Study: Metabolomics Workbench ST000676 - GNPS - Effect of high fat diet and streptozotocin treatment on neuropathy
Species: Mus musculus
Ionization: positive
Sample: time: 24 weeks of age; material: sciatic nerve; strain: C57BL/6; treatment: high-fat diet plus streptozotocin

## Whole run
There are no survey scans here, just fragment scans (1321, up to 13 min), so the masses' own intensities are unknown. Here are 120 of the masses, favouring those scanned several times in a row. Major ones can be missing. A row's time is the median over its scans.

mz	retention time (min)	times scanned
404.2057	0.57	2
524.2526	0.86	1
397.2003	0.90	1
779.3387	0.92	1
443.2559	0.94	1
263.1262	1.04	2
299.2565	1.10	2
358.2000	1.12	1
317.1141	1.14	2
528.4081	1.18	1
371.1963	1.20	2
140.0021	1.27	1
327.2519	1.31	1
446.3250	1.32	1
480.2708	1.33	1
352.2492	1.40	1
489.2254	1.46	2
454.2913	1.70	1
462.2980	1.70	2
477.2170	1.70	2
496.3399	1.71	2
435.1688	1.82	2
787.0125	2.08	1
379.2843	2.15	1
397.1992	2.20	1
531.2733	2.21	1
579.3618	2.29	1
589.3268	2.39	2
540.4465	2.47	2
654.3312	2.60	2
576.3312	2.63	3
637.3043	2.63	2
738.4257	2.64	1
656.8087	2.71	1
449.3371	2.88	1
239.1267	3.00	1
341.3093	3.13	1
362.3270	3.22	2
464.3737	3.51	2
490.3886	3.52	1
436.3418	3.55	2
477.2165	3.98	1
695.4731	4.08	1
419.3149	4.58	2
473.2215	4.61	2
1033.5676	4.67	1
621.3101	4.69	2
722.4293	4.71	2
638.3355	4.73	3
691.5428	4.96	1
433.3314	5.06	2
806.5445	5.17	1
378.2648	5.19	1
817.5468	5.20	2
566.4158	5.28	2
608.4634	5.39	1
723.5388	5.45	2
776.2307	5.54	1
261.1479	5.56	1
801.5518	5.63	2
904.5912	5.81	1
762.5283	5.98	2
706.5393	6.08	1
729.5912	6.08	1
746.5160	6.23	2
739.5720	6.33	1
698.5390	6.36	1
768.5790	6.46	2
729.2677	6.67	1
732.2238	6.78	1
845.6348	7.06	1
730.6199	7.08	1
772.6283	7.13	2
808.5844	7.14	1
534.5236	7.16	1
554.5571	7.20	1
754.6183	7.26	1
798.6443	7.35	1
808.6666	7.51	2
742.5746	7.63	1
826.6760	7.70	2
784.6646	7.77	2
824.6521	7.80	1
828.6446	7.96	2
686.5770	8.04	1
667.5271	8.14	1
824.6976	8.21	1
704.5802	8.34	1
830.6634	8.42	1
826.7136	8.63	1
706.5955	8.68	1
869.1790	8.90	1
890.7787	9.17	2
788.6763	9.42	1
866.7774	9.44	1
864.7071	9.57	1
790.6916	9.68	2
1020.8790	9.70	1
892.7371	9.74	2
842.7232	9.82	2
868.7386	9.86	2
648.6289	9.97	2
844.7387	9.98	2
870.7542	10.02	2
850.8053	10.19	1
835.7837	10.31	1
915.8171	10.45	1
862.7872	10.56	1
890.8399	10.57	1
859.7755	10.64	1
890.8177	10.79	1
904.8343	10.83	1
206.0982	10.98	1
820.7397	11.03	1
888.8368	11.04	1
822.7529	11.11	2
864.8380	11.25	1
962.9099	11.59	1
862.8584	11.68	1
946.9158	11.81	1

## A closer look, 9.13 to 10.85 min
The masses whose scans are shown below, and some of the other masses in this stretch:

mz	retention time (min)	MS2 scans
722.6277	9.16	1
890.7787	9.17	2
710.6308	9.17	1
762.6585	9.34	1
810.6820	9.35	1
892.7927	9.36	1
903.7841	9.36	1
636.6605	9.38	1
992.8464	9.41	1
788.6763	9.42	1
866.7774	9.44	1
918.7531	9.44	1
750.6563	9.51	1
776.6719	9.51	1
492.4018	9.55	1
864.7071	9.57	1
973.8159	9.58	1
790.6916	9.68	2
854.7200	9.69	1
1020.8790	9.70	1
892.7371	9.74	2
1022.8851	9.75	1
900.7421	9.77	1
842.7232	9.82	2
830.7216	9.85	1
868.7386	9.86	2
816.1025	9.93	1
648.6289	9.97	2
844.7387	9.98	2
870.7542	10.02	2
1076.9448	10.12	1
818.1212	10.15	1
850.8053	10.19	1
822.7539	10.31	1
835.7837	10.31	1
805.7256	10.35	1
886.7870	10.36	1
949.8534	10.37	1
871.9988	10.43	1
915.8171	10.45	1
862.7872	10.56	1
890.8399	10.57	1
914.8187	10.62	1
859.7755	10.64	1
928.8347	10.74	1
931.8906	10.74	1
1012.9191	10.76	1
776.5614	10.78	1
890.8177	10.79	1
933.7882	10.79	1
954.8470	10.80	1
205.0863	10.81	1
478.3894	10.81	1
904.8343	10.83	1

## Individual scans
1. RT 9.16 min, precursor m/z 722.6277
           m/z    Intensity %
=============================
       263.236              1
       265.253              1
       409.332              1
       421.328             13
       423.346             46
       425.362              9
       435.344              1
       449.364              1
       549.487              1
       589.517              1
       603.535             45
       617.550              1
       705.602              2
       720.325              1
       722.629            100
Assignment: C44H84NO6+; most likely C44H80O6 as [M+NH4]+. No structure assigned. Likely class: Glycerolipids.

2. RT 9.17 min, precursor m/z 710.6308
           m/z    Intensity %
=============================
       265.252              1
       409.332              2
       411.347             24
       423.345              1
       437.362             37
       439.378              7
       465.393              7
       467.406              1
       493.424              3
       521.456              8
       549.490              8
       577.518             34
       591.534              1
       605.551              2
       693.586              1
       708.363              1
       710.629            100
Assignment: [M+NH4]+ of TG 40:1, C43H80O6 (rule-based lipid annotation).

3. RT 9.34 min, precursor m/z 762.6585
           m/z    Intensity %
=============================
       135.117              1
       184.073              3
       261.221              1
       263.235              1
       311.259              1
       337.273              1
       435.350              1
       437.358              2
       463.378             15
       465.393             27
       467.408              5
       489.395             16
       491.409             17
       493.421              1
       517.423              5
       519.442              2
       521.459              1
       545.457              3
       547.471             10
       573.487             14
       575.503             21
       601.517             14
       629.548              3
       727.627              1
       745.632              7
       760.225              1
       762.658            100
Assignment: [M+NH4]+ of TG 44:3, C47H84O6 (rule-based lipid annotation).

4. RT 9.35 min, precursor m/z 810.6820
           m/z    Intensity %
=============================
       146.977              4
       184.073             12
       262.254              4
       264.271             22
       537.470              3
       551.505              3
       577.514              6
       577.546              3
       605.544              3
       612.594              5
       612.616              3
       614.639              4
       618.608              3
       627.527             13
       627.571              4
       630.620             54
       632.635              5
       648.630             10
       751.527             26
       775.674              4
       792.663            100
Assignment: Neutral losses: C6H10O5 to 648.630, C6H12O6 to 630.620. Ion formula C48H92NO8+; adduct and structure open.

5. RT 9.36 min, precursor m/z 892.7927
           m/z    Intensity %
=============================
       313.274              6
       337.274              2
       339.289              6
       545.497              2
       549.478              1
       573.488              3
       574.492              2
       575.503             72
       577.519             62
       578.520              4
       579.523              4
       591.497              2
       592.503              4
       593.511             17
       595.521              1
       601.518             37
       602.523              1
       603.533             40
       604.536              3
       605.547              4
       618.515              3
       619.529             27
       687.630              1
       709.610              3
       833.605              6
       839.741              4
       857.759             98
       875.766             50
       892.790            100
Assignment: C55H106NO7+; most likely C55H102O7 as [M+NH4]+. No structure assigned. Likely class: Glycerolipids.

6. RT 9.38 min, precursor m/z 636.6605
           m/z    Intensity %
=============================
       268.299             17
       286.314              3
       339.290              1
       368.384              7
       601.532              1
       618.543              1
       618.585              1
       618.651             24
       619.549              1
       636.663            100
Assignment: Neutral losses: H2O to 618.651. Tentatively N-[(2S,3R)-3-hydroxyoctadecan-2-yl]tetracosanamide, CCCCCCCCCCCCCCCCCCCCCCCC(=O)NC(C)C(O)CCCCCCCCCCCCCCC or a related isomer (C42H85NO2, [M+H]+).

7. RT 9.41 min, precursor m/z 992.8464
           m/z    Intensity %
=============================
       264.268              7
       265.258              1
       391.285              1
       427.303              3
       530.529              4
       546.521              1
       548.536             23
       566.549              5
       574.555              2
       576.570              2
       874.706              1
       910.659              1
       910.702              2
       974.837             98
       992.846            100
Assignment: C60H114NO9+; most likely C60H113NO9 as [M+H]+. No structure assigned.
Structure candidates for C60H113NO9 [M+H]+, most likely first:
- CCCCCCCCC=CCCCCCCCC(=O)OCC1OC(OCC(NC(=O)CCCCCCCCCCCCCCCCC)C(O)C=CCCCCCCCCCCCCC)C(O)C(O)C1O (in silico): 0.09
- CCCCCCC=CCCCCCCCCCC(=O)OC1C(OCC(NC(=O)CCCCCCCCCCCCCCCCC)C(O)C=CCCCCCCCCCCCCC)OC(CO)C(O)C1O (in silico): 0.06
- none of these: 0.85

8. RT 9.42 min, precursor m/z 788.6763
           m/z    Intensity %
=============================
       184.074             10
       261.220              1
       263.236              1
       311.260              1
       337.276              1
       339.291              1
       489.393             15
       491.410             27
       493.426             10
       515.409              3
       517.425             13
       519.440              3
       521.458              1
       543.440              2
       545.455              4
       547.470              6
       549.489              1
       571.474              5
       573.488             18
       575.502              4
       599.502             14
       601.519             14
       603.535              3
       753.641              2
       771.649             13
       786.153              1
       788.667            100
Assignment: Level 3: TG 46:4 | C49H86O6 | [M+NH4]+.

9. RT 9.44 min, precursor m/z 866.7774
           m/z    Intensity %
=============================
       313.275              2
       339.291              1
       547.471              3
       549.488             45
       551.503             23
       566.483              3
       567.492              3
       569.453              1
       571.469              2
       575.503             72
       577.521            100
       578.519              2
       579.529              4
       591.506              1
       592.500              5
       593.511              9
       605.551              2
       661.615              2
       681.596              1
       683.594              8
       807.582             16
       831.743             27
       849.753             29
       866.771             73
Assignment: C53H104NO7+; most likely C53H100O7 as [M+NH4]+. No structure assigned.

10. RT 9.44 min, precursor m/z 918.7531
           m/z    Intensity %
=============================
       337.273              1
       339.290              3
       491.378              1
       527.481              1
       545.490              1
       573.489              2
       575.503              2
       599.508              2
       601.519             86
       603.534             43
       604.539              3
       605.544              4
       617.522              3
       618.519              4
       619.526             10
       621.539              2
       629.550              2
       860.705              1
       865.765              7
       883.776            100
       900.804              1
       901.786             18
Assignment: Tentative composition C59H100NO6+. The call may need more than this one scan.

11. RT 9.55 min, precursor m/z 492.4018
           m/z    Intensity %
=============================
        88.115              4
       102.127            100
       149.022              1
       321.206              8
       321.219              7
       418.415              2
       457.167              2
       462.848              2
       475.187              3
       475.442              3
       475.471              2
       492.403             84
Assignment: Tentative composition C30H54NO4+. A better scan would help confirm this.

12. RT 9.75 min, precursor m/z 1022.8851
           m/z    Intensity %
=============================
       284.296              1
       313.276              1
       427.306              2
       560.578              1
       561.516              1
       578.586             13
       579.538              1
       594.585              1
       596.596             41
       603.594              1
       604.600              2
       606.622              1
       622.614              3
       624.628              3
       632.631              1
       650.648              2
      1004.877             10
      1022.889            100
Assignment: Neutral losses: H2O to 1004.877. Probably HexCer 56:3;O3, C62H117NO9, as [M+H]+. What was isolated is the M+2 isotope of that ion.

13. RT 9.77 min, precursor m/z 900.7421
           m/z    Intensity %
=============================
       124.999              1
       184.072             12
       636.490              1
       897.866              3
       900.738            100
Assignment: Probably PC 44:1, C52H102NO8P, as [M+H]+.

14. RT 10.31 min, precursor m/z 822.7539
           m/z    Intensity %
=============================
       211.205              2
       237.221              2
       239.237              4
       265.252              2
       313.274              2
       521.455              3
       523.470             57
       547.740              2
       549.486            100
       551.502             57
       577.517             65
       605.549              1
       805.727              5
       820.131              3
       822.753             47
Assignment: Lipid: TG 48:1 (C51H96O6, [M+NH4]+).

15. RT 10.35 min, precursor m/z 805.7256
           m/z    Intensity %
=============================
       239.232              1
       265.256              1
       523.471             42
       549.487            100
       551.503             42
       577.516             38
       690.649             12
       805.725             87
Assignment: Elutes with scan 14, and together they fit one molecule, C51H96O6, as [M+NH4]+ there and [M+H]+ here. The ion is then C51H97O6+.

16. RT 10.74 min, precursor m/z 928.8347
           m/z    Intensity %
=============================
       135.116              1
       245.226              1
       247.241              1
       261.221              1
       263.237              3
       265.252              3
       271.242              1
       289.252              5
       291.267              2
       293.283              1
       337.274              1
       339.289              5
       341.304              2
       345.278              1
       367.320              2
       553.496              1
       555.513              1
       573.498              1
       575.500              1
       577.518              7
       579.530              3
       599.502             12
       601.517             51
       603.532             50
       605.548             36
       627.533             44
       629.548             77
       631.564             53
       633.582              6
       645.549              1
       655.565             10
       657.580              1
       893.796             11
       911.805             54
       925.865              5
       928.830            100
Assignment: [M+NH4]+ of TG 56:4, C59H106O6 (rule-based lipid annotation).

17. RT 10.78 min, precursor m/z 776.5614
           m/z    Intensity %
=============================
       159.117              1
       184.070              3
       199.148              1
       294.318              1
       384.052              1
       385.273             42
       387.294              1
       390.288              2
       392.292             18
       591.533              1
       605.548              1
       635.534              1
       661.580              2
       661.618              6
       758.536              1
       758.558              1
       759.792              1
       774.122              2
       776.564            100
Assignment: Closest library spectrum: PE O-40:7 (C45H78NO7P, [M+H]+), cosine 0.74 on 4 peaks; too weak to name it. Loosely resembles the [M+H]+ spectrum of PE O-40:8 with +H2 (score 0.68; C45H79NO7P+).

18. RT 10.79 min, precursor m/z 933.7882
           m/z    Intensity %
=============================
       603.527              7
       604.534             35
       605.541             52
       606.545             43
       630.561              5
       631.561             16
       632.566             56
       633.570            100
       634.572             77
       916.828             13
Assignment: Comes out with scan 16, and together they fit one molecule, C59H106O6, as [M+NH4]+ there and [M+Na]+ here. The ion is then C59H106NaO6+.

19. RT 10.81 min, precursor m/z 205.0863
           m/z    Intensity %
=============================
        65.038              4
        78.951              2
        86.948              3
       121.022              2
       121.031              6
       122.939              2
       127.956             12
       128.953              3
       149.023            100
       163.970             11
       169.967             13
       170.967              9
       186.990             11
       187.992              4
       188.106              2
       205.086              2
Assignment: Neutral losses: C4H8 to 149.023. Likely Monobutyl phthalate, CCCCOC(=O)c1ccccc1C(=O)O or a close isomer (C12H14O4, [M+H-H2O]+).
Structure candidates for C12H14O4 [M+H-H2O]+, most likely first:
- Monobutyl phthalate, CCCCOC(=O)c1ccccc1C(=O)O: 0.39
- none of these: 0.61

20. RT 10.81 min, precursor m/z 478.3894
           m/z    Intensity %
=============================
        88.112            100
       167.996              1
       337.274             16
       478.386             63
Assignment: Tentative composition C29H52NO4+.

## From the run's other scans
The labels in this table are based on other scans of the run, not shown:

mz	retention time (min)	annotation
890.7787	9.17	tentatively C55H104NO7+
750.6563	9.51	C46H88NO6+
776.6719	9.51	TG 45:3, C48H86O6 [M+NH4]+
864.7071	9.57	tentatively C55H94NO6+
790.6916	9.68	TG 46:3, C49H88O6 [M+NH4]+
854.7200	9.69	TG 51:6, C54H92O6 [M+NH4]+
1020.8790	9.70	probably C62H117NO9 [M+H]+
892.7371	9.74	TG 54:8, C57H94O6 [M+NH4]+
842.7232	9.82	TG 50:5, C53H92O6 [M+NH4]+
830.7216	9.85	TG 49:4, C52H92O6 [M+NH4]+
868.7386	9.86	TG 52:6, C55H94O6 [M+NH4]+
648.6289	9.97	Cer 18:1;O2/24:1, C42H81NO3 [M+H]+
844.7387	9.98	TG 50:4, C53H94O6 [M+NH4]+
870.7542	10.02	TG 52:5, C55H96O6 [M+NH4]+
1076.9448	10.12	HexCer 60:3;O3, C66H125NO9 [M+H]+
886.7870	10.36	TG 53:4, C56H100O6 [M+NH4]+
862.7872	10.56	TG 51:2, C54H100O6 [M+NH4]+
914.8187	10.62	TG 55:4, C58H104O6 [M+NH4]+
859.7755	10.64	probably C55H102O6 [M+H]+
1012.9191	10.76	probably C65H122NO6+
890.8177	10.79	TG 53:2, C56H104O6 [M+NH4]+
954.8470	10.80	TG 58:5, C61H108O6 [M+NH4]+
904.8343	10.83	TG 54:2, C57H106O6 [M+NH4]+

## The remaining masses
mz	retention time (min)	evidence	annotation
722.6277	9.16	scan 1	probably C44H80O6 [M+NH4]+
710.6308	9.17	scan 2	TG 40:1, C43H80O6 [M+NH4]+
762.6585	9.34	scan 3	TG 44:3, C47H84O6 [M+NH4]+
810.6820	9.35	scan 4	probably C48H92NO8+
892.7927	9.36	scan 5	probably C55H102O7 [M+NH4]+
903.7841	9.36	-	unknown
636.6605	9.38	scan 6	tentatively N-[(2S,3R)-3-hydroxyoctadecan-2-yl]tetracosanamide or an isomer, C42H85NO2 [M+H]+
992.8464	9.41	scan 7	probably C60H113NO9 [M+H]+
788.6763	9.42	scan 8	TG 46:4, C49H86O6 [M+NH4]+
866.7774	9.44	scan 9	probably C53H100O7 [M+NH4]+
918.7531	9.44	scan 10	tentatively C59H100NO6+
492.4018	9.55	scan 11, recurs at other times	tentatively C30H54NO4+ (perhaps background, or a peak's tail)
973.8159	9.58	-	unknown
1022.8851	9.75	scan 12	perhaps an isotope peak of C62H118NO9+
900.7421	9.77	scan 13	likely PC 44:1, C52H102NO8P [M+H]+
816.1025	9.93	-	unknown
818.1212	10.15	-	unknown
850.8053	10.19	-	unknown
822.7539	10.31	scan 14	TG 48:1, C51H96O6 [M+NH4]+
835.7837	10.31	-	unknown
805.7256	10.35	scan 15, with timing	probably [M+H]+ of the molecule that gives 822.7539 (TG 48:1)
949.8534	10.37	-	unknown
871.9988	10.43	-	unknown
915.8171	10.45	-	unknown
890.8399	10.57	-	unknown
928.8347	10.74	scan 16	TG 56:4, C59H106O6 [M+NH4]+
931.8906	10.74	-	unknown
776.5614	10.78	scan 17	unknown
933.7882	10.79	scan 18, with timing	probably [M+Na]+ of the molecule that gives 928.8347 (TG 56:4)
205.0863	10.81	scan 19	likely Monobutyl phthalate or an isomer, C12H14O4 [M+H-H2O]+, usually a lab contaminant
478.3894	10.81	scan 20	tentatively C29H52NO4+

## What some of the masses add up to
- At 10.31 min, 2 masses probably come from one molecule, TG 48:1 (C51H96O6): 822.7539 [M+NH4]+ and 805.7256 [M+H]+.
- At 10.74 min, 2 masses probably come from one molecule, TG 56:4 (C59H106O6): 928.8347 [M+NH4]+ and 933.7882 [M+Na]+.